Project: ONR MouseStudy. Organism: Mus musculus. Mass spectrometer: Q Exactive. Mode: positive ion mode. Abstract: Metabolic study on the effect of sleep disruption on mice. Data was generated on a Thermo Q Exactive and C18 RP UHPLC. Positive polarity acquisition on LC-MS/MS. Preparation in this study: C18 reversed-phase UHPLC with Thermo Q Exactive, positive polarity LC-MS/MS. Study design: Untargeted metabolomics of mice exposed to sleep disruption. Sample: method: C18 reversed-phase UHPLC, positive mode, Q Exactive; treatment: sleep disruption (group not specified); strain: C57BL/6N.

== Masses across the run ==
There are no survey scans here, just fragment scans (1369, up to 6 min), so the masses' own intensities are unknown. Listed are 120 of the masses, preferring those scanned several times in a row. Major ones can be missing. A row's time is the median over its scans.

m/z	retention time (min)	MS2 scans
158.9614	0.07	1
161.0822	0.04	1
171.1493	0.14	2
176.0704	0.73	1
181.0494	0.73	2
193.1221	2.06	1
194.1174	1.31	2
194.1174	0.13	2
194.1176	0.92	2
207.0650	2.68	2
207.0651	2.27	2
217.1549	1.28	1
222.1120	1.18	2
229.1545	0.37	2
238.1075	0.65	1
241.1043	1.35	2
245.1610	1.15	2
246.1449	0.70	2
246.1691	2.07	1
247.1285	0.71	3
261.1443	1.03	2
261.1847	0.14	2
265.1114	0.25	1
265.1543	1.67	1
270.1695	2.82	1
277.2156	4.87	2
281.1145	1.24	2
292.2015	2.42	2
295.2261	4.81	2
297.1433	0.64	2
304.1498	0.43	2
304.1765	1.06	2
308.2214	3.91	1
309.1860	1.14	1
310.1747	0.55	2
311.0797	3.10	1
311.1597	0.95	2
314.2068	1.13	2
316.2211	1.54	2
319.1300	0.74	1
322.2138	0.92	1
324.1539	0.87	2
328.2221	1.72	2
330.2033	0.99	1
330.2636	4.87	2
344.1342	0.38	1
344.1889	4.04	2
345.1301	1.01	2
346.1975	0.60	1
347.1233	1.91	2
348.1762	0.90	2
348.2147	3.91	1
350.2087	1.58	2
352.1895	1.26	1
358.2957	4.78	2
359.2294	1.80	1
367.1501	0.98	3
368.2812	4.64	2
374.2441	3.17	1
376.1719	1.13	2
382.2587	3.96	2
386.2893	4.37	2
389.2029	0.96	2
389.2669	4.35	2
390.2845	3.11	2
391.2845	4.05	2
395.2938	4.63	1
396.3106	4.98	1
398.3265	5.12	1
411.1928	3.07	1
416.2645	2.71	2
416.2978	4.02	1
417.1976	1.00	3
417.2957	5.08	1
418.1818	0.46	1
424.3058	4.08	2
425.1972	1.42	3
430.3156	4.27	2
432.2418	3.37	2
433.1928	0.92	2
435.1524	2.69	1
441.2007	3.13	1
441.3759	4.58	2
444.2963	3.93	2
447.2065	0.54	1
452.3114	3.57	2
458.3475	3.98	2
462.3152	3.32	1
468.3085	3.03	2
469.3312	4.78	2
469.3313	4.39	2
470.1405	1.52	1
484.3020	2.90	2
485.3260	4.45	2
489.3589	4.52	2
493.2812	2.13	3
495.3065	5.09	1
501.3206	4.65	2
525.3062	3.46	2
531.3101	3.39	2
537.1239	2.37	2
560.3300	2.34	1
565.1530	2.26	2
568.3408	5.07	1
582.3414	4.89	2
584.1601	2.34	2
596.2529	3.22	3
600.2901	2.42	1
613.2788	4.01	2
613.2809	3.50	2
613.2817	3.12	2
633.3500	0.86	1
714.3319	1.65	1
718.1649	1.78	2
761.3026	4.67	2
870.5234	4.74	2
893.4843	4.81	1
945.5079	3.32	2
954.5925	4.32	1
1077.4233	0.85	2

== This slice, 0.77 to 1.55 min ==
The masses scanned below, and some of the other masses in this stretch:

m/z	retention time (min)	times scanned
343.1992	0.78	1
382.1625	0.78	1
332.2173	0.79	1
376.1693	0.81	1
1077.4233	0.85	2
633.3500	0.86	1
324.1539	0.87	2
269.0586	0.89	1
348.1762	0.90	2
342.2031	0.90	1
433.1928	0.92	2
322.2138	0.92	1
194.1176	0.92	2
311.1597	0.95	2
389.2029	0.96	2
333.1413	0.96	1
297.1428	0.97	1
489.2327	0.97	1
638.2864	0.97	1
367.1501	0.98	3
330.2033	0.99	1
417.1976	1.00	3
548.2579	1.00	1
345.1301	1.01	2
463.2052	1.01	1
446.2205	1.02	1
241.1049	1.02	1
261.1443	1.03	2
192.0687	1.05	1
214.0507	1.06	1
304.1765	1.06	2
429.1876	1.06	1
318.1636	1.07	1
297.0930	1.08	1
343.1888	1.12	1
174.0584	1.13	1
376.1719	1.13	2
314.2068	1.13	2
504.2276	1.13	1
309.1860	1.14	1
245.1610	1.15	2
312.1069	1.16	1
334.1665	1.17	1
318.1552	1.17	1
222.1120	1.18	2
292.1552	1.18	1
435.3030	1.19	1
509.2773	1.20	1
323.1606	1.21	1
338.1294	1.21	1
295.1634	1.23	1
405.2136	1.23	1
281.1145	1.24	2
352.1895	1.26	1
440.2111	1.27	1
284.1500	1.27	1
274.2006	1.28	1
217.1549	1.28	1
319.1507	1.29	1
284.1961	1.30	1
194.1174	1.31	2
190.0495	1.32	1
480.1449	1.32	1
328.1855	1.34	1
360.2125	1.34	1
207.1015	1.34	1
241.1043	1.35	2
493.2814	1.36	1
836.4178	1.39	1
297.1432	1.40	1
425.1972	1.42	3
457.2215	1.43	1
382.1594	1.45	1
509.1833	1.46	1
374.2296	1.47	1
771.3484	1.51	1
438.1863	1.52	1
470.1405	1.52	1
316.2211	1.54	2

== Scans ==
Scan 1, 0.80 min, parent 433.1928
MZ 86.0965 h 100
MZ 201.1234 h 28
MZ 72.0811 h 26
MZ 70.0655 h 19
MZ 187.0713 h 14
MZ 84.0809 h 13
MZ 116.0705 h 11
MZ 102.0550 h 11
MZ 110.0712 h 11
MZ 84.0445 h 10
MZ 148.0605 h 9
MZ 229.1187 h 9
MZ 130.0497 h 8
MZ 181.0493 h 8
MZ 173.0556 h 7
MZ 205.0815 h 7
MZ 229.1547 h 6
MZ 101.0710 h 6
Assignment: C17H29N4O9+; most likely C17H28N4O9 as [M+H]+. No structure assigned.
Peaks:
70.0655 = C4H8N+
72.0811 = C4H10N+
84.0445 = C4H6NO+
84.0809 = C5H10N+
86.0965 = C5H12N+
101.0710 = C4H9N2O+
102.0550 = C4H8NO2+
110.0712 = C5H8N3+
116.0705 = C5H10NO2+
130.0497 = C5H8NO3+
148.0605 = C5H10NO4+
173.0556 = C6H9N2O4+
181.0493 = C9H9O4+
187.0713 = C7H11N2O4+
201.1234 = C9H17N2O3+
205.0815 = C7H13N2O5+
229.1187 = C10H17N2O4+
229.1547 = C11H21N2O3+

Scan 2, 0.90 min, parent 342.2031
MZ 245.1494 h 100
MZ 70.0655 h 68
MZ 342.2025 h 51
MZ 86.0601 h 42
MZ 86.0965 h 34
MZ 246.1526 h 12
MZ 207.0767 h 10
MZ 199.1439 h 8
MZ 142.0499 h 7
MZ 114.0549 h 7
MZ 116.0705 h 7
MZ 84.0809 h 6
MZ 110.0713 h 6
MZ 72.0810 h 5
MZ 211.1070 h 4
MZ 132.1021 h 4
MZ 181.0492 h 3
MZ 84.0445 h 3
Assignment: C16H28N3O5+; most likely C16H27N3O5 as [M+H]+. No structure assigned.
Ranked candidates for C16H27N3O5 [M+H]+:
CCC(C)C(NC(=O)C1CC(O)CN1C(=O)C1CCCN1)C(=O)O (in silico) (0.09)
CC(C)CC(NC(=O)C1CC(O)CN1C(=O)C1CCCN1)C(=O)O (in silico) (0.05)
none of these (0.86)
Peaks:
70.0655 = C4H8N+
72.0810 = C4H10N+
84.0809 = C5H10N+
86.0601 = C4H8NO+
86.0965 = C5H12N+
110.0713 = C5H8N3+
114.0549 = C5H8NO2+
116.0705 = C5H10NO2+
142.0499 = C6H8NO3+
199.1439 = C10H19N2O2+ (loss of C6H9NO3)
211.1070 = C10H15N2O3+ (loss of C6H13NO2)
245.1494 = C11H21N2O4+ (loss of C5H7NO)
342.2025 = C16H28N3O5+ precursor

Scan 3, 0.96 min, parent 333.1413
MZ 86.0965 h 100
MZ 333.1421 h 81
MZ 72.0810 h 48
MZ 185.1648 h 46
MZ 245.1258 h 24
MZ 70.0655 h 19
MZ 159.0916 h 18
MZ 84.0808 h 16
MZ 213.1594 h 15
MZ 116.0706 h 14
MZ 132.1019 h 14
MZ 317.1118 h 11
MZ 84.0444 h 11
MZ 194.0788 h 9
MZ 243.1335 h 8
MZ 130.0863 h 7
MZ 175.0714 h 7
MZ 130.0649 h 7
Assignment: Best ion formula, uncertain: C15H22N2NaO5+. This ion alone may not settle the call.
Peaks:
70.0655 = C4H8N+
72.0810 = C4H10N+
84.0444 = C4H6NO+
84.0808 = C5H10N+
86.0965 = C5H12N+
116.0706 = C5H10NO2+
130.0649 = C9H8N+
130.0863 = C6H12NO2+
132.1019 = C6H14NO2+
159.0916 = C10H11N2+ (loss of C5H11NaO5)
175.0714 = C6H11N2O4+ (loss of C9H11NaO)
194.0788 = C8H13NNaO3+ (loss of C7H9NO2)
213.1594 = C11H21N2O2+ (loss of C4HNaO3)
243.1335 = C11H19N2O4+ (loss of C4H3NaO)
245.1258 = C12H18N2NaO2+ (loss of C3H4O3)
317.1118 = C14H18N2NaO5+ (loss of CH4)
333.1421 = C15H22N2NaO5+ precursor

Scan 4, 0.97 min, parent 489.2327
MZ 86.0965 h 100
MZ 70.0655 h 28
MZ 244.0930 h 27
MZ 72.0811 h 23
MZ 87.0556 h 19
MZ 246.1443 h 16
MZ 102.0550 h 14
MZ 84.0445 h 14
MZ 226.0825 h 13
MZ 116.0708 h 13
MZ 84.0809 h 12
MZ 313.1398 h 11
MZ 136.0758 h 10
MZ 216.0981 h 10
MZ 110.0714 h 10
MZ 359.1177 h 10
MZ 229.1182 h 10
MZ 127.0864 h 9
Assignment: Tentatively CCC(C)C(NC(=O)C(CC(N)=O)NC(=O)C(CCC(=O)O)NC(=O)C(N)CC(N)=O)C(=O)O or a related isomer (C19H32N6O9, [M+H]+). Class: Polypeptides.
Ranked candidates for C19H32N6O9 [M+H]+:
CCC(C)C(NC(=O)C(CC(N)=O)NC(=O)C(CCC(=O)O)NC(=O)C(N)CC(N)=O)C(=O)O (0.19)
CC(C)CC(NC(=O)C(CC(N)=O)NC(=O)C(CCC(=O)O)NC(=O)C(N)CC(N)=O)C(=O)O (in silico) (0.05)
none of these (0.76)
Peaks:
70.0655 = C4H8N+
72.0811 = C4H10N+
84.0445 = C4H6NO+
84.0809 = C5H10N+
86.0965 = C5H12N+
87.0556 = C3H7N2O+
102.0550 = C4H8NO2+
110.0714 = C5H8N3+
116.0708 = C5H10NO2+
127.0864 = C6H11N2O+
136.0758 = C8H10NO+
216.0981 = C8H14N3O4+
226.0825 = C9H12N3O4+
244.0930 = C9H14N3O5+
246.1443 = C10H20N3O4+
313.1398 = C14H21N2O6+ (loss of C5H12N4O3)
359.1177 = C13H19N4O8+ (loss of C6H14N2O)

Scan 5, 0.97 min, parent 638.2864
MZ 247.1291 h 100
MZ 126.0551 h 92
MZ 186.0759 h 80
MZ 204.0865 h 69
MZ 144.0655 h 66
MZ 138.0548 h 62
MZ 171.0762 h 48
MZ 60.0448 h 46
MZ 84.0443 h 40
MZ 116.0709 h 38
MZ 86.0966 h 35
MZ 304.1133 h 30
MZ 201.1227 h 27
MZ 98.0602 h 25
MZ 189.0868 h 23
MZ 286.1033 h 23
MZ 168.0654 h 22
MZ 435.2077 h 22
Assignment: Best ion formula, uncertain: C25H44N5O14+.
Ranked candidates for C25H43N5O14 [M+H]+:
CC(=O)NC1C(O)OC(CO)C(O)C1OC(C)C(=O)NC(C)C(=O)NC(CCC(N)=O)C(=O)NC(C)C(=O)OCC(O)CO (0.07)
CC(=O)NC1C(OC(C)C(N)C(=O)NC(CO)C(=O)NC(CC(=O)O)C(=O)NC(CC(C)C)C(=O)O)OC(CO)C(O)C1O (in silico) (0.05)
none of these (0.88)
Peaks:
60.0448 = C2H6NO+
84.0443 = C4H6NO+
86.0966 = C5H12N+
98.0602 = C5H8NO+
116.0709 = C5H10NO2+
126.0551 = C6H8NO2+
138.0548 = C7H8NO2+
144.0655 = C6H10NO3+
168.0654 = C8H10NO3+
171.0762 = C7H11N2O3+
186.0759 = C8H12NO4+
189.0868 = C7H13N2O4+
201.1227 = C9H17N2O3+
204.0865 = C8H14NO5+
247.1291 = C10H19N2O5+
286.1033 = C11H16N3O6+

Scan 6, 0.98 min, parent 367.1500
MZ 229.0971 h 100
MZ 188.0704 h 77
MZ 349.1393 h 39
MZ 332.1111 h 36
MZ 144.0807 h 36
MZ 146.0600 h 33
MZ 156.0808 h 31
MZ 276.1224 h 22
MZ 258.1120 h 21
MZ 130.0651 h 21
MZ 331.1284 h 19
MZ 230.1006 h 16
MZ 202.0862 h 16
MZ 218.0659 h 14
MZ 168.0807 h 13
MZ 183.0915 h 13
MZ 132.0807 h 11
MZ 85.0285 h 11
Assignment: C17H22N2O7, [M+H]+: 1-beta-D-Glucopyranosyl-L-tryptophan or an isomer (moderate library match). O1C(CO)C(O)C(O)C(O)C1n1cc(CC(N)C(=O)O)c2ccccc21.
Peaks:
85.0285 = C4H5O2+
130.0651 = C9H8N+
132.0807 = C9H10N+
144.0807 = C10H10N+
146.0600 = C9H8NO+
156.0808 = C11H10N+
168.0807 = C12H10N+ (loss of C5H13NO7)
183.0915 = C12H11N2+ (loss of C5H12O7)
188.0704 = C11H10NO2+ (loss of C6H13NO5)
202.0862 = C12H12NO2+ (loss of C5H11NO5)
218.0659 = C8H12NO6+ (loss of C9H11NO)
229.0971 = C13H13N2O2+ (loss of C4H10O5)
258.1120 = C15H16NO3+ (loss of C2H7NO4)
276.1224 = C15H18NO4+ (loss of C2H5NO3)
332.1111 = C17H18NO6+ (loss of H2O + NH3)

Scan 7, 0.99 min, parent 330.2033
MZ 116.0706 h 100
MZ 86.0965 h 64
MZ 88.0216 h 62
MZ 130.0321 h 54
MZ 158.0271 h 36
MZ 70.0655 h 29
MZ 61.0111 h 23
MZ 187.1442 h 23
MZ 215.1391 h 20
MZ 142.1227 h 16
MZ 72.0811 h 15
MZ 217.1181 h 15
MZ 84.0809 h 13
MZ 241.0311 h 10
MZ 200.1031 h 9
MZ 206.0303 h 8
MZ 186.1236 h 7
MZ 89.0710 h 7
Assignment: Best ion formula, uncertain: C15H28N3O5+. A better scan would help confirm this.
Peaks:
70.0655 = C4H8N+
72.0811 = C4H10N+
84.0809 = C5H10N+
86.0965 = C5H12N+
89.0710 = C3H9N2O+
116.0706 = C5H10NO2+
142.1227 = C8H16NO+ (loss of C7H12N2O4)
186.1236 = C8H16N3O2+ (loss of C7H12O3)
187.1442 = C9H19N2O2+ (loss of C6H9NO3)
200.1031 = C8H14N3O3+ (loss of C7H14O2)
215.1391 = C10H19N2O3+ (loss of C5H9NO2)
217.1181 = C9H17N2O4+ (loss of C6H11NO)

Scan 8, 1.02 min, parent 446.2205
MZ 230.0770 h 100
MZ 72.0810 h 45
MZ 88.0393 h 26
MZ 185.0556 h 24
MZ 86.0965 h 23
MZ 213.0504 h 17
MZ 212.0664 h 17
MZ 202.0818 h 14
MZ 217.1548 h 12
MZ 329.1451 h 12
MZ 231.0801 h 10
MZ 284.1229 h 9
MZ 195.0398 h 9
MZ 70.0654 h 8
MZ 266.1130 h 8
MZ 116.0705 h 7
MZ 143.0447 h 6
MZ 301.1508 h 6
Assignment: C18H32N5O8+; most likely C18H31N5O8 as [M+H]+. No structure assigned.
Ranked candidates for C18H31N5O8 [M+H]+:
CC(C)C(NC(=O)C(NC(=O)C(CC(N)=O)NC(=O)C(N)CC(=O)O)C(C)C)C(=O)O (in silico) (0.18)
none of these (0.82)
Peaks:
70.0654 = C4H8N+
72.0810 = C4H10N+
86.0965 = C5H12N+
88.0393 = C3H6NO2+
116.0705 = C5H10NO2+
143.0447 = C5H7N2O3+
185.0556 = C7H9N2O4+
195.0398 = C8H7N2O4+
202.0818 = C7H12N3O4+
212.0664 = C8H10N3O4+
213.0504 = C8H9N2O5+
217.1548 = C10H21N2O3+
230.0770 = C8H12N3O5+
266.1130 = C12H16N3O4+ (loss of C6H16N2O4)
284.1229 = C12H18N3O5+ (loss of C6H14N2O3)
301.1508 = C12H21N4O5+ (loss of C6H11NO3)
329.1451 = C13H21N4O6+ (loss of C5H11NO2)

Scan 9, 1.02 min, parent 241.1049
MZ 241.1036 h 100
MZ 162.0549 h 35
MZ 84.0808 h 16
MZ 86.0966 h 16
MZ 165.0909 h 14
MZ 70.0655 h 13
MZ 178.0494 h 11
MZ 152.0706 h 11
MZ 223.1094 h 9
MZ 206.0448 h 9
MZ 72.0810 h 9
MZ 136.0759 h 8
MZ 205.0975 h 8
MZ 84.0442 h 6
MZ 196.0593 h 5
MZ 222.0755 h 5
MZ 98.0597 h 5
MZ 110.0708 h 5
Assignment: Small ions: 110.0708 C5H8N3+, 86.0966 C5H12N+, 84.0808 C5H10N+, 84.0442 C4H6NO+, 72.0810 C4H10N+, 70.0655 C4H8N+. Formula: undetermined. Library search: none.

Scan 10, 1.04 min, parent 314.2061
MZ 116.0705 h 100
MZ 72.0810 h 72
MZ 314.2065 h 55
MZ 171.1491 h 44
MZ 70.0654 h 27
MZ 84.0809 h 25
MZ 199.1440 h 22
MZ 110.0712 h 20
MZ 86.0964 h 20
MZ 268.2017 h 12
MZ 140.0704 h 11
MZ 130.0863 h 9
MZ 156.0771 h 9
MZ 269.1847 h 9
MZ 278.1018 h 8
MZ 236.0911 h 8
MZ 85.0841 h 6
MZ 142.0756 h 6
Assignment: Tentatively Val-Val-Pro, CC(C)C(N)C(=O)NC(C(=O)N1CCCC1C(=O)O)C(C)C or a related isomer (C15H27N3O4, [M+H]+).
Peaks:
70.0654 = C4H8N+
72.0810 = C4H10N+
84.0809 = C5H10N+
86.0964 = C5H12N+
110.0712 = C5H8N3+
116.0705 = C5H10NO2+ (loss of C10H18N2O2)
130.0863 = C6H12NO2+ (loss of C9H16N2O2)
140.0704 = C7H10NO2+ (loss of C8H18N2O2)
156.0771 = C6H10N3O2+ (loss of C9H18O2)
171.1491 = C9H19N2O+ (loss of C6H9NO3)
199.1440 = C10H19N2O2+ (loss of C5H9NO2)
268.2017 = C14H26N3O2+ (loss of CH2O2)
269.1847 = C14H25N2O3+ (loss of CH3NO)
314.2065 = C15H28N3O4+ precursor

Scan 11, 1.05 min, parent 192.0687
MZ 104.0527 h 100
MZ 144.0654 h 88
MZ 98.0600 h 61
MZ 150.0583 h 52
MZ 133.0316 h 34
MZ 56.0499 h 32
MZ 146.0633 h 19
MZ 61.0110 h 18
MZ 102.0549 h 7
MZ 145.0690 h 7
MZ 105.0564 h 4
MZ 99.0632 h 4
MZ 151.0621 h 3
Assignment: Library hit: N-acetyl-dl-methionine; C7H13NO3S; [M+H]+; CSCCC(NC(C)=O)C(=O)O. Alternative with the same formula: CCCC(=O)NC(CS)C(=O)O.
Peaks:
56.0499 = C3H6N+ (loss of C4H8O3S)
61.0110 = C2H5S+ (loss of C5H9NO3)
98.0600 = C5H8NO+ (loss of C2H6O2S)
102.0549 = C4H8NO2+ (loss of C3H6OS)
104.0527 = C4H10NS+ (loss of C3H4O3)
133.0316 = C5H9O2S+ (loss of C2H5NO)
144.0654 = C6H10NO3+ (loss of CH4S)
146.0633 = C6H12NOS+ (loss of CH2O2)
150.0583 = C5H12NO2S+ (loss of C2H2O)

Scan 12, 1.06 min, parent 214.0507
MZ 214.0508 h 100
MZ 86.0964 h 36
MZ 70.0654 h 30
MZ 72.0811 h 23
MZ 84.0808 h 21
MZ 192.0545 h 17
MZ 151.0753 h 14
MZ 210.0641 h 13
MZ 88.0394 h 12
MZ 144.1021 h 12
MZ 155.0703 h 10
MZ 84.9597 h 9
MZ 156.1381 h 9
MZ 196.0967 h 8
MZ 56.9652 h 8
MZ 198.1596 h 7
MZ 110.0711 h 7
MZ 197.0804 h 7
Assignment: Comes out with scan 11, and the two masses fit one molecule, C7H13NO3S, as [M+H]+ there and [M+Na]+ here. That would make the ion C7H13NNaO3S+.
Ranked candidates for C7H13NO3S [M+Na]+:
N-acetyl-dl-methionine, CSCCC(NC(C)=O)C(=O)O (0.41)
none of these (0.59)
Peaks:
70.0654 = C4H8N+ (loss of C3H5NaO3S)
72.0811 = C4H10N+ (loss of C3H3NaO3S)
84.0808 = C5H10N+ (loss of C2H3NaO3S)
86.0964 = C5H12N+ (loss of C2HNaO3S)
88.0394 = C3H6NO2+ (loss of C4H7NaOS)
214.0508 = C7H13NNaO3S+ precursor

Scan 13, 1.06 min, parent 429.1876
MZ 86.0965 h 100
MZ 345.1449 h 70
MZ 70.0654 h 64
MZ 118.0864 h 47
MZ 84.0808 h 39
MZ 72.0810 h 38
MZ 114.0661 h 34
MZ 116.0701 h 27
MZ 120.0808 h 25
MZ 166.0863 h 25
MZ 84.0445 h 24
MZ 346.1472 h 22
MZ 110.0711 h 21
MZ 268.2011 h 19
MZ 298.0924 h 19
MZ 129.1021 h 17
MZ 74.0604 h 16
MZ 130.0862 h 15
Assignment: Small ions: 120.0808 C8H10N+, 118.0864 C5H12NO2+, 116.0701 C5H10NO2+, 86.0965 C5H12N+, 84.0808 C5H10N+, 84.0445 C4H6NO+, 74.0604 C3H8NO+, 72.0810 C4H10N+, 70.0654 C4H8N+. Formula: undetermined. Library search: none.

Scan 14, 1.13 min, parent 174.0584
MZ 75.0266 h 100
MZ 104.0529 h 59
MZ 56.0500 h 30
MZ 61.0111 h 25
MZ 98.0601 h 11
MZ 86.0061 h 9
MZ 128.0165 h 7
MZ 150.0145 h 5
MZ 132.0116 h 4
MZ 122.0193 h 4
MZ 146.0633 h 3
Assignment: Composition C7H12NO2S+; not identified further.
Peaks:
56.0500 = C3H6N+ (loss of C4H6O2S)
61.0111 = C2H5S+ (loss of C5H7NO2)
75.0266 = C3H7S+ (loss of C4H5NO2)
86.0061 = C3H4NS+ (loss of C4H8O2)
98.0601 = C5H8NO+ (loss of C2H4OS)
104.0529 = C4H10NS+ (loss of C3H2O2)
128.0165 = C5H6NOS+ (loss of C2H6O)
132.0116 = C4H6NO2S+ (loss of C3H6)

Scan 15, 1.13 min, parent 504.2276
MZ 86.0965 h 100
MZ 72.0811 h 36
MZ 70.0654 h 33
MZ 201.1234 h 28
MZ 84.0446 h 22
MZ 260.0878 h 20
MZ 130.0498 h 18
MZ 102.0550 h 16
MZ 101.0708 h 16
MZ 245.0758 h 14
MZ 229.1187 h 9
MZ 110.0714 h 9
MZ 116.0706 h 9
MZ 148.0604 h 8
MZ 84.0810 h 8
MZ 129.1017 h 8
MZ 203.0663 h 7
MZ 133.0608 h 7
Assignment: Best ion formula, uncertain: C20H34N5O10+.
Peaks:
70.0654 = C4H8N+
72.0811 = C4H10N+
84.0446 = C4H6NO+
84.0810 = C5H10N+
86.0965 = C5H12N+
101.0708 = C4H9N2O+
102.0550 = C4H8NO2+
110.0714 = C5H8N3+
116.0706 = C5H10NO2+
129.1017 = C6H13N2O+
130.0498 = C5H8NO3+
133.0608 = C4H9N2O3+
148.0604 = C5H10NO4+
201.1234 = C9H17N2O3+
203.0663 = C7H11N2O5+
229.1187 = C10H17N2O4+
245.0758 = C9H13N2O6+
260.0878 = C9H14N3O6+

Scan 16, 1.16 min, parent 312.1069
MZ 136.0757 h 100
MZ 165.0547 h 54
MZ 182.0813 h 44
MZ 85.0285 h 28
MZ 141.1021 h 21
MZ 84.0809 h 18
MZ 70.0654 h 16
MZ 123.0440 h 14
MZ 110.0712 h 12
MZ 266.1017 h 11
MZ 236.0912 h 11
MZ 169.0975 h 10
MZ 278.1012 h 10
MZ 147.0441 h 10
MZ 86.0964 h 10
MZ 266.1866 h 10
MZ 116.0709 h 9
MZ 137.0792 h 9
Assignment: C14H18NO7+; most likely C14H17NO7 as [M+H]+. No structure assigned. Class: Carboxylic acids and derivatives.
Ranked candidates for C14H17NO7 [M+H]+:
O=C(CCC(O)C(=O)O)NC(Cc1ccc(O)cc1)C(=O)O (in silico) (0.15)
none of these (0.85)
Peaks:
70.0654 = C4H8N+
84.0809 = C5H10N+
85.0285 = C4H5O2+
86.0964 = C5H12N+
116.0709 = C5H10NO2+ (loss of C9H8O5)
123.0440 = C7H7O2+ (loss of C7H11NO5)
136.0757 = C8H10NO+ (loss of C6H8O6)
147.0441 = C9H7O2+ (loss of C5H11NO5)
165.0547 = C9H9O3+ (loss of C5H9NO4)
182.0813 = C9H12NO3+ (loss of C5H6O4)
236.0912 = C12H14NO4+ (loss of C2H4O3)
266.1017 = C13H16NO5+ (loss of CH2O2)

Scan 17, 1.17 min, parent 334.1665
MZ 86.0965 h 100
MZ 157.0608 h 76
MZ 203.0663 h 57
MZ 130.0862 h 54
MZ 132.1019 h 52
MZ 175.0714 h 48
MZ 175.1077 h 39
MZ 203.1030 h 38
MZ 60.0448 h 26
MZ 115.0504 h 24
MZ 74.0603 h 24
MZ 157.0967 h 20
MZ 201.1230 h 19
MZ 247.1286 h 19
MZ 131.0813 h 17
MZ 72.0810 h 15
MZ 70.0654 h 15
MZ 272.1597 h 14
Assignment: Small ions: 131.0813 C5H11N2O2+, 86.0965 C5H12N+, 74.0603 C3H8NO+, 72.0810 C4H10N+, 70.0654 C4H8N+, 60.0448 C2H6NO+. Formula: undetermined. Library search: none.

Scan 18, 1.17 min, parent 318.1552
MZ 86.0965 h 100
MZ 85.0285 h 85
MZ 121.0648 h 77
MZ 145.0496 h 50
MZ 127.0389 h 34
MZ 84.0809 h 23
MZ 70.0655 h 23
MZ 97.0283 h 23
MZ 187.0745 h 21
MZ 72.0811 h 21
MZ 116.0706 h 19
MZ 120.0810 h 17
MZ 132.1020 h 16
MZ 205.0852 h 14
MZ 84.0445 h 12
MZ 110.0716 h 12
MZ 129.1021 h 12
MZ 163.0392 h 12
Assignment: Composition C14H24NO7+; not identified further.
Peaks:
85.0285 = C4H5O2+
97.0283 = C5H5O2+
121.0648 = C8H9O+ (loss of C6H15NO6)
127.0389 = C6H7O3+ (loss of C8H17NO4)
145.0496 = C6H9O4+ (loss of C8H15NO3)
163.0392 = C9H7O3+
187.0745 = C12H11O2+
205.0852 = C12H13O3+

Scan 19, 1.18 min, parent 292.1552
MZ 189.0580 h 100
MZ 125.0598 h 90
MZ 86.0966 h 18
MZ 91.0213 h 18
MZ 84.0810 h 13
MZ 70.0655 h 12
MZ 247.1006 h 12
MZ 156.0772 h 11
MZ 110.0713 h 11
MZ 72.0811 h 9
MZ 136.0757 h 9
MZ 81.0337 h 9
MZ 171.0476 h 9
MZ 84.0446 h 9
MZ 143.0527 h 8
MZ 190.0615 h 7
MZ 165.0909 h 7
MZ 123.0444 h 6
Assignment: Small ions: 123.0444 C7H7O2+, 86.0966 C5H12N+, 84.0810 C5H10N+, 84.0446 C4H6NO+, 72.0811 C4H10N+, 70.0655 C4H8N+. Ranked ion formulas (unconfirmed): C16H22NO4+ 0.43. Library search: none.

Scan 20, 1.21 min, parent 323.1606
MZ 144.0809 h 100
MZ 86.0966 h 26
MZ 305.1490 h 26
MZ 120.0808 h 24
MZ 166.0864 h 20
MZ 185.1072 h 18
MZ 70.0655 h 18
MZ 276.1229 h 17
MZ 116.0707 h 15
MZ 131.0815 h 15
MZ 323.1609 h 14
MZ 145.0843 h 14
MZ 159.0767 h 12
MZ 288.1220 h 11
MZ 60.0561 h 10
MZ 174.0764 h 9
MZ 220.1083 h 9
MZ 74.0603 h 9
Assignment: C16H23N2O5+; most likely C16H22N2O5 as [M+H]+. No structure assigned.
Peaks:
70.0655 = C4H8N+
74.0603 = C3H8NO+
86.0966 = C5H12N+
116.0707 = C5H10NO2+
120.0808 = C8H10N+
131.0815 = C5H11N2O2+ (loss of C11H12O3)
144.0809 = C10H10N+ (loss of C6H13NO5)
159.0767 = C6H11N2O3+ (loss of C10H12O2)
166.0864 = C9H12NO2+ (loss of C7H11NO3)
174.0764 = C7H12NO4+ (loss of C9H11NO)
185.1072 = C12H13N2+ (loss of C4H10O5)
276.1229 = C15H18NO4+ (loss of CH5NO)
288.1220 = C16H18NO4+ (loss of H2O + NH3)
305.1490 = C16H21N2O4+ (loss of H2O)
323.1609 = C16H23N2O5+ precursor

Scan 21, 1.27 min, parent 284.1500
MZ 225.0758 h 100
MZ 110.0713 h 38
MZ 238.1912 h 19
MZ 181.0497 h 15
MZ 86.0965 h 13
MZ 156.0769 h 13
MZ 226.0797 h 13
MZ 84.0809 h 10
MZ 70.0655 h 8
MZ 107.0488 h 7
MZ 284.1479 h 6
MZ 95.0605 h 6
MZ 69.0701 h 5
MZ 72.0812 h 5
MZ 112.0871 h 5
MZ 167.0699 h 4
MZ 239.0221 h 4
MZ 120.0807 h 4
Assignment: C14H22NO5+; most likely C14H22NO5 as [M]+. No structure assigned.
Ranked candidates for C14H22NO5 [M]+:
COc1cc(C(=O)OCC[N+](C)(C)C)cc(OC)c1O (in silico) (0.21)
none of these (0.79)
Peaks:
69.0701 = C5H9+
70.0655 = C4H8N+
72.0812 = C4H10N+
84.0809 = C5H10N+
86.0965 = C5H12N+ (loss of C9H10O5)
107.0488 = C7H7O+ (loss of C7H15NO4)
167.0699 = C9H11O3+ (loss of C5H11NO2)
181.0497 = C9H9O4+ (loss of C5H13NO)
225.0758 = C11H13O5+ (loss of C3H9N)
284.1479 = C14H22NO5+ precursor

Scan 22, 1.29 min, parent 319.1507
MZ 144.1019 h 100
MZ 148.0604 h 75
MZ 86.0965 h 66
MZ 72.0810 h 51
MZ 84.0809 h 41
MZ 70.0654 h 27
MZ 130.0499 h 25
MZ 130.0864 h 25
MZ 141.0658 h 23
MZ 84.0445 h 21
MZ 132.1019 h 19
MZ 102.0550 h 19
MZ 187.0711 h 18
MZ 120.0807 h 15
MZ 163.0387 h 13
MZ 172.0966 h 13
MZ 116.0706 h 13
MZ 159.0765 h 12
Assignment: Best ion formula, uncertain: C13H23N2O7+.
Peaks:
70.0654 = C4H8N+
72.0810 = C4H10N+
84.0445 = C4H6NO+
84.0809 = C5H10N+
86.0965 = C5H12N+
102.0550 = C4H8NO2+
116.0706 = C5H10NO2+
120.0807 = C8H10N+ (loss of C5H13NO7)
130.0499 = C5H8NO3+ (loss of C8H15NO4)
130.0864 = C6H12NO2+ (loss of C7H11NO5)
132.1019 = C6H14NO2+ (loss of C7H9NO5)
141.0658 = C6H9N2O2+ (loss of C7H14O5)
144.1019 = C7H14NO2+ (loss of C6H9NO5)
148.0604 = C5H10NO4+ (loss of C8H13NO3)
159.0765 = C6H11N2O3+ (loss of C7H12O4)
163.0387 = C9H7O3+
172.0966 = C8H14NO3+ (loss of C5H9NO4)
187.0711 = C7H11N2O4+ (loss of C6H12O3)

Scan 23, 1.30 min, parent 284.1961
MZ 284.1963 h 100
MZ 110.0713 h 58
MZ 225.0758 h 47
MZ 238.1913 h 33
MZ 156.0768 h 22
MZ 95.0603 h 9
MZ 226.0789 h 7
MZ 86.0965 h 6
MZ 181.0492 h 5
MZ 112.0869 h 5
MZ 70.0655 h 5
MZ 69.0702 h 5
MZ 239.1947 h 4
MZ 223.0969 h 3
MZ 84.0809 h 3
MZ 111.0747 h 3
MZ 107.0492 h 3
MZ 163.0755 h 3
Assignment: C14H26N3O3+; most likely C14H25N3O3 as [M+H]+. No structure assigned.
Ranked candidates for C14H25N3O3 [M+H]+:
CCCCCCCC(O)NC(Cc1cnc[nH]1)C(=O)O (in silico) (0.13)
none of these (0.87)
Peaks:
69.0702 = C5H9+
70.0655 = C4H8N+
84.0809 = C5H10N+
86.0965 = C5H12N+ (loss of C9H14N2O3)
95.0603 = C5H7N2+ (loss of C9H19NO3)
107.0492 = C7H7O+ (loss of C7H19N3O2)
110.0713 = C5H8N3+ (loss of C9H18O3)
112.0869 = C5H10N3+ (loss of C9H16O3)
156.0768 = C6H10N3O2+ (loss of C8H16O)
238.1913 = C13H24N3O+ (loss of CH2O2)
284.1963 = C14H26N3O3+ precursor

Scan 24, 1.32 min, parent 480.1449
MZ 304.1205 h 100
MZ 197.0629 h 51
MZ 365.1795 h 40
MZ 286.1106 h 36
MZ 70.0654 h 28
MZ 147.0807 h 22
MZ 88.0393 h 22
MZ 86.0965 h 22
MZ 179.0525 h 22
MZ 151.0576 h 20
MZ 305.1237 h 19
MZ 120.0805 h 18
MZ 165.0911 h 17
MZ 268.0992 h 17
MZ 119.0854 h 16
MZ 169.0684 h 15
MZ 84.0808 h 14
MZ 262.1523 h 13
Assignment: Small ions: 120.0805 C8H10N+, 119.0854 C9H11+, 88.0393 C3H6NO2+, 86.0965 C5H12N+, 84.0808 C5H10N+, 70.0654 C4H8N+. Ranked ion formulas (unconfirmed): C24H27NNaO6S+ 0.13. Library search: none.

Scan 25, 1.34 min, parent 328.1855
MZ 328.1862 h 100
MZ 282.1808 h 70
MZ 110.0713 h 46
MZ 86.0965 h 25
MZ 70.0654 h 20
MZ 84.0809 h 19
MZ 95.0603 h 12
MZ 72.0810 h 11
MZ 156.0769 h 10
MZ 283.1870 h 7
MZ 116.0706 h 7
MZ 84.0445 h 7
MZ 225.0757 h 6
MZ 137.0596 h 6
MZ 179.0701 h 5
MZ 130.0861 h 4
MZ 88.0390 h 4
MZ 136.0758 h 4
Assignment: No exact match. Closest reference: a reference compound, CCCCCCCCC(=O)NC(Cc1c[nH]cn1)C(=O)O ([M+H]+ 296.1969), shifted by +31.9898 (+O2). (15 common, 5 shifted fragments) Ion C15H26N3O5+, neutral C15H25N3O5. Treat the relationship as a lead only.
Peaks:
70.0654 = C4H8N+
72.0810 = C4H10N+
84.0445 = C4H6NO+
84.0809 = C5H10N+
86.0965 = C5H12N+
88.0390 = C3H6NO2+
95.0603 = C5H7N2+
110.0713 = C5H8N3+
116.0706 = C5H10NO2+
136.0758 = C8H10NO+ (loss of C7H16N2O4)
156.0769 = C6H10N3O2+ (loss of C9H16O3)
282.1808 = C14H24N3O3+ (loss of CH2O2)
328.1862 = C15H26N3O5+ precursor

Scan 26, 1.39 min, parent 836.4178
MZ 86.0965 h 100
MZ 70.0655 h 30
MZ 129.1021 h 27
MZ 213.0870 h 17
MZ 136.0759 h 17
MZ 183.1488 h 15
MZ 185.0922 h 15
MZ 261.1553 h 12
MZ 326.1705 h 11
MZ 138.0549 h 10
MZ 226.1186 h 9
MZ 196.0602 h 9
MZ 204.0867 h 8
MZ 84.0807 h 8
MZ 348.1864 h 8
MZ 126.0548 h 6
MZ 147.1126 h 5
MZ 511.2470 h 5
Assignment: C37H58N9O13+; most likely C37H57N9O13 as [M+H]+. No structure assigned.
Ranked candidates for C37H57N9O13 [M+H]+:
CCC(C)C(NC(=O)C1CCCN1C(=O)C(N)CC(=O)O)C(=O)NC(Cc1ccc(O)cc1)C(=O)NC(CO)C(=O)NC(CC(N)=O)C(=O)NC(CCCCN)C(=O)O (in silico) (0.10)
none of these (0.90)
Peaks:
70.0655 = C4H8N+
84.0807 = C5H10N+
86.0965 = C5H12N+
126.0548 = C6H8NO2+
129.1021 = C6H13N2O+
136.0759 = C8H10NO+
138.0549 = C7H8NO2+
147.1126 = C6H15N2O2+
183.1488 = C10H19N2O+
185.0922 = C8H13N2O3+
196.0602 = C9H10NO4+
226.1186 = C10H16N3O3+

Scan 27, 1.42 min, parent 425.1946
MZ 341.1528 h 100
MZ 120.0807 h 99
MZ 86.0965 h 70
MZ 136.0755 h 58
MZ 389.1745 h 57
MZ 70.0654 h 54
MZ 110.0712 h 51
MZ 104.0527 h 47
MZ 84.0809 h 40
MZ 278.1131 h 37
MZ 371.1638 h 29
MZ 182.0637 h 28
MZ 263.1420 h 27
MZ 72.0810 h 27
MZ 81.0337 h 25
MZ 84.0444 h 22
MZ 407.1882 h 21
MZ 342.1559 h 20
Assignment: Losses from the precursor: 2 H2O to 389.1745, 3 H2O to 371.1638, C6H10O5 to 263.1420. Small ions: 120.0807 C8H10N+, 86.0965 C5H12N+, 84.0809 C5H10N+, 84.0444 C4H6NO+, 72.0810 C4H10N+, 70.0654 C4H8N+. Formula: undetermined. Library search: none.

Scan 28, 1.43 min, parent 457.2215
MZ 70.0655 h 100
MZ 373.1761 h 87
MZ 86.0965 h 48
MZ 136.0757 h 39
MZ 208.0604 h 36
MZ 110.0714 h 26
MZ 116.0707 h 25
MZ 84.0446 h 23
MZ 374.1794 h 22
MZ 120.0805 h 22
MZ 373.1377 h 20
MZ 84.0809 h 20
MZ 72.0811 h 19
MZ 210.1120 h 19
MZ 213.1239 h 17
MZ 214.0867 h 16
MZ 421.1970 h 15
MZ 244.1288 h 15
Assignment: C21H33N2O9+; most likely C21H32N2O9 as [M+H]+. No structure assigned.
Peaks:
70.0655 = C4H8N+
72.0811 = C4H10N+
84.0446 = C4H6NO+
84.0809 = C5H10N+
86.0965 = C5H12N+
116.0707 = C5H10NO2+
120.0805 = C8H10N+
136.0757 = C8H10NO+
208.0604 = C10H10NO4+
210.1120 = C11H16NO3+
213.1239 = C10H17N2O3+
214.0867 = C13H12NO2+
373.1377 = C19H21N2O6+
373.1761 = C20H25N2O5+
421.1970 = C21H29N2O7+ (loss of 2 H2O)

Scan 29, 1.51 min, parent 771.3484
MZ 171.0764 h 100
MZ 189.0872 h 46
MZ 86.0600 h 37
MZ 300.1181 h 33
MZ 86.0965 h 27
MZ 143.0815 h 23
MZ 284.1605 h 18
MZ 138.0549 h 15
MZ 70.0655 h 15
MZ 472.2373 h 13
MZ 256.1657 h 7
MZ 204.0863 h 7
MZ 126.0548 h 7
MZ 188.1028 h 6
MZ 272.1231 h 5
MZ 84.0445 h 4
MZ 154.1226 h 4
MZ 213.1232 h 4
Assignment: Small ions: 86.0965 C5H12N+, 86.0600 C4H8NO+, 70.0655 C4H8N+. Formula: undetermined. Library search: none.

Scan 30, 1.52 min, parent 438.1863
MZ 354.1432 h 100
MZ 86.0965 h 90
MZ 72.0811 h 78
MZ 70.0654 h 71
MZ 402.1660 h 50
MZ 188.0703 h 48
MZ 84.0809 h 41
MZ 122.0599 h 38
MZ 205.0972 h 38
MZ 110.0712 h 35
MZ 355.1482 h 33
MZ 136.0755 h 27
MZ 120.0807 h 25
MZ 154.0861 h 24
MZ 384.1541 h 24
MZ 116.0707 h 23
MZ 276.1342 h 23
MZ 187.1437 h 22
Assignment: Losses from the precursor: 2 H2O to 402.1660, 3 H2O to 384.1541, C6H10O5 to 276.1342. Small ions: 120.0807 C8H10N+, 116.0707 C5H10NO2+, 86.0965 C5H12N+, 84.0809 C5H10N+, 72.0811 C4H10N+, 70.0654 C4H8N+. Ranked ion formulas (unconfirmed): C20H28N3O8+ 0.22. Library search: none.

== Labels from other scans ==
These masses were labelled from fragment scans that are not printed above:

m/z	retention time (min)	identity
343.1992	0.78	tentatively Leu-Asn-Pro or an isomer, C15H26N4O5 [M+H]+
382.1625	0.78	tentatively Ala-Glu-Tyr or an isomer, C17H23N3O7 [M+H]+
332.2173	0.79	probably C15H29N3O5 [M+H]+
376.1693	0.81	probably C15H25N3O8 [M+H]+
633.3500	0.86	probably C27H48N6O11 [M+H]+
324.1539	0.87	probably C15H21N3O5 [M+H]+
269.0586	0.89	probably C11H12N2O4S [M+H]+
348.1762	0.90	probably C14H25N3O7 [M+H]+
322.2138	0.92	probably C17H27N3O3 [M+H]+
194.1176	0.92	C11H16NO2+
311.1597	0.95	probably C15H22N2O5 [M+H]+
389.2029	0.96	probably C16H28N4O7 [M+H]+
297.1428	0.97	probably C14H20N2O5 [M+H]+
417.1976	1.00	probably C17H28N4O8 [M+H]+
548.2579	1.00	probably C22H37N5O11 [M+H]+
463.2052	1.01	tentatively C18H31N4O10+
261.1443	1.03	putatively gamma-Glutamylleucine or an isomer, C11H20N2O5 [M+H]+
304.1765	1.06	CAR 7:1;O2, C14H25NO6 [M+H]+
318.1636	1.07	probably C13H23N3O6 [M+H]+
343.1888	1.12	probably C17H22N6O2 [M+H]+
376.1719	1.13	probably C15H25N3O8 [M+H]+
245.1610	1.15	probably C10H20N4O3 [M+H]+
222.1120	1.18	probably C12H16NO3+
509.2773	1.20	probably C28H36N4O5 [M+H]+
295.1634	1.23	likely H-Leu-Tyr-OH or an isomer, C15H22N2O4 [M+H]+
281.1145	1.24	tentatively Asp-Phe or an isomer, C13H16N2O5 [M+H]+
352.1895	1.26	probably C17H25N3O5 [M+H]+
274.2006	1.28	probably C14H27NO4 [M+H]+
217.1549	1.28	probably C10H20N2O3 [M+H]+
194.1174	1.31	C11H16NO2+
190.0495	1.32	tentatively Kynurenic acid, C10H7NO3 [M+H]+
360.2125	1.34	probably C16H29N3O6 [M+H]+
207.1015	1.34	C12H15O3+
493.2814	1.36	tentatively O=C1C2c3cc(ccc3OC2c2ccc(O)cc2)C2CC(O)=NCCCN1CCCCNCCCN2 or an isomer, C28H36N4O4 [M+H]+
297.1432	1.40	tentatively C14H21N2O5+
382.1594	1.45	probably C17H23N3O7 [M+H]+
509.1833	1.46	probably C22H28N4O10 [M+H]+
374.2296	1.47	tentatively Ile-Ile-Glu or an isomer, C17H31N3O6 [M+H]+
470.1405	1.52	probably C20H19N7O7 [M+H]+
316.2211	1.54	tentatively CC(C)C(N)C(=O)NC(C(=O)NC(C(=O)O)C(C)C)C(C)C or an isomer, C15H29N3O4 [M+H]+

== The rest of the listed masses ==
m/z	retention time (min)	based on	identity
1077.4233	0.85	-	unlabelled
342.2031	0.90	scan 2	probably C16H27N3O5 [M+H]+
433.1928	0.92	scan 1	probably C17H28N4O9 [M+H]+
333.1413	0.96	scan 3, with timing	probably [M+Na]+ of the molecule that gives 311.1597 (C15H22N2O5)
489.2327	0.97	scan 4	tentatively CCC(C)C(NC(=O)C(CC(N)=O)NC(=O)C(CCC(=O)O)NC(=O)C(N)CC(N)=O)C(=O)O or an isomer, C19H32N6O9 [M+H]+
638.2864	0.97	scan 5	tentatively C25H44N5O14+
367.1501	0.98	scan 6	tentatively 1-beta-D-Glucopyranosyl-L-tryptophan or an isomer, C17H22N2O7 [M+H]+
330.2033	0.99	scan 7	tentatively C15H28N3O5+
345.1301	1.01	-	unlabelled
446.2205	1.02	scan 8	probably C18H31N5O8 [M+H]+
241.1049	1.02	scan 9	unlabelled
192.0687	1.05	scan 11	putatively N-acetyl-dl-methionine or an isomer, C7H13NO3S [M+H]+
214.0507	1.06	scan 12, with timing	probably [M+Na]+ of the molecule that gives 192.0687 (putatively N-acetyl-dl-methionine or an isomer)
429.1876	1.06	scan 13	unlabelled
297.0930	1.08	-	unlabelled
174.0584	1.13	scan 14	C7H12NO2S+
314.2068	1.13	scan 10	tentatively Val-Val-Pro or an isomer, C15H27N3O4 [M+H]+
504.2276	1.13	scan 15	tentatively C20H34N5O10+
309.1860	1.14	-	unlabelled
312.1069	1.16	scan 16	probably C14H17NO7 [M+H]+
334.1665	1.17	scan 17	unlabelled
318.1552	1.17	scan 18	C14H24NO7+
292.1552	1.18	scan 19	unlabelled
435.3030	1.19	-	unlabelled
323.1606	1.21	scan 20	probably C16H22N2O5 [M+H]+
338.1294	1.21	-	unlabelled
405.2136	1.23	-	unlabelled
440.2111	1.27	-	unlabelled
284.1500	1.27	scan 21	probably C14H22NO5 [M]+
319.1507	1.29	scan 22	tentatively C13H23N2O7+
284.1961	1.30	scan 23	probably C14H25N3O3 [M+H]+
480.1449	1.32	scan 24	unlabelled
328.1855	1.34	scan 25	probably C15H25N3O5 [M+H]+
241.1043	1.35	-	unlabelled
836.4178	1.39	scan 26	probably C37H57N9O13 [M+H]+
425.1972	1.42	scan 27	unlabelled
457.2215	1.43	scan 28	probably C21H32N2O9 [M+H]+
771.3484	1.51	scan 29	unlabelled
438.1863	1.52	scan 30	unlabelled

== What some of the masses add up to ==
- At 0.95 min, 2 masses probably come from one molecule, C15H22N2O5: 311.1597 [M+H]+ and 333.1413 [M+Na]+.
- At 1.05 min, 2 masses probably come from one molecule, putatively N-acetyl-dl-methionine or an isomer (C7H13NO3S): 192.0687 [M+H]+ and 214.0507 [M+Na]+.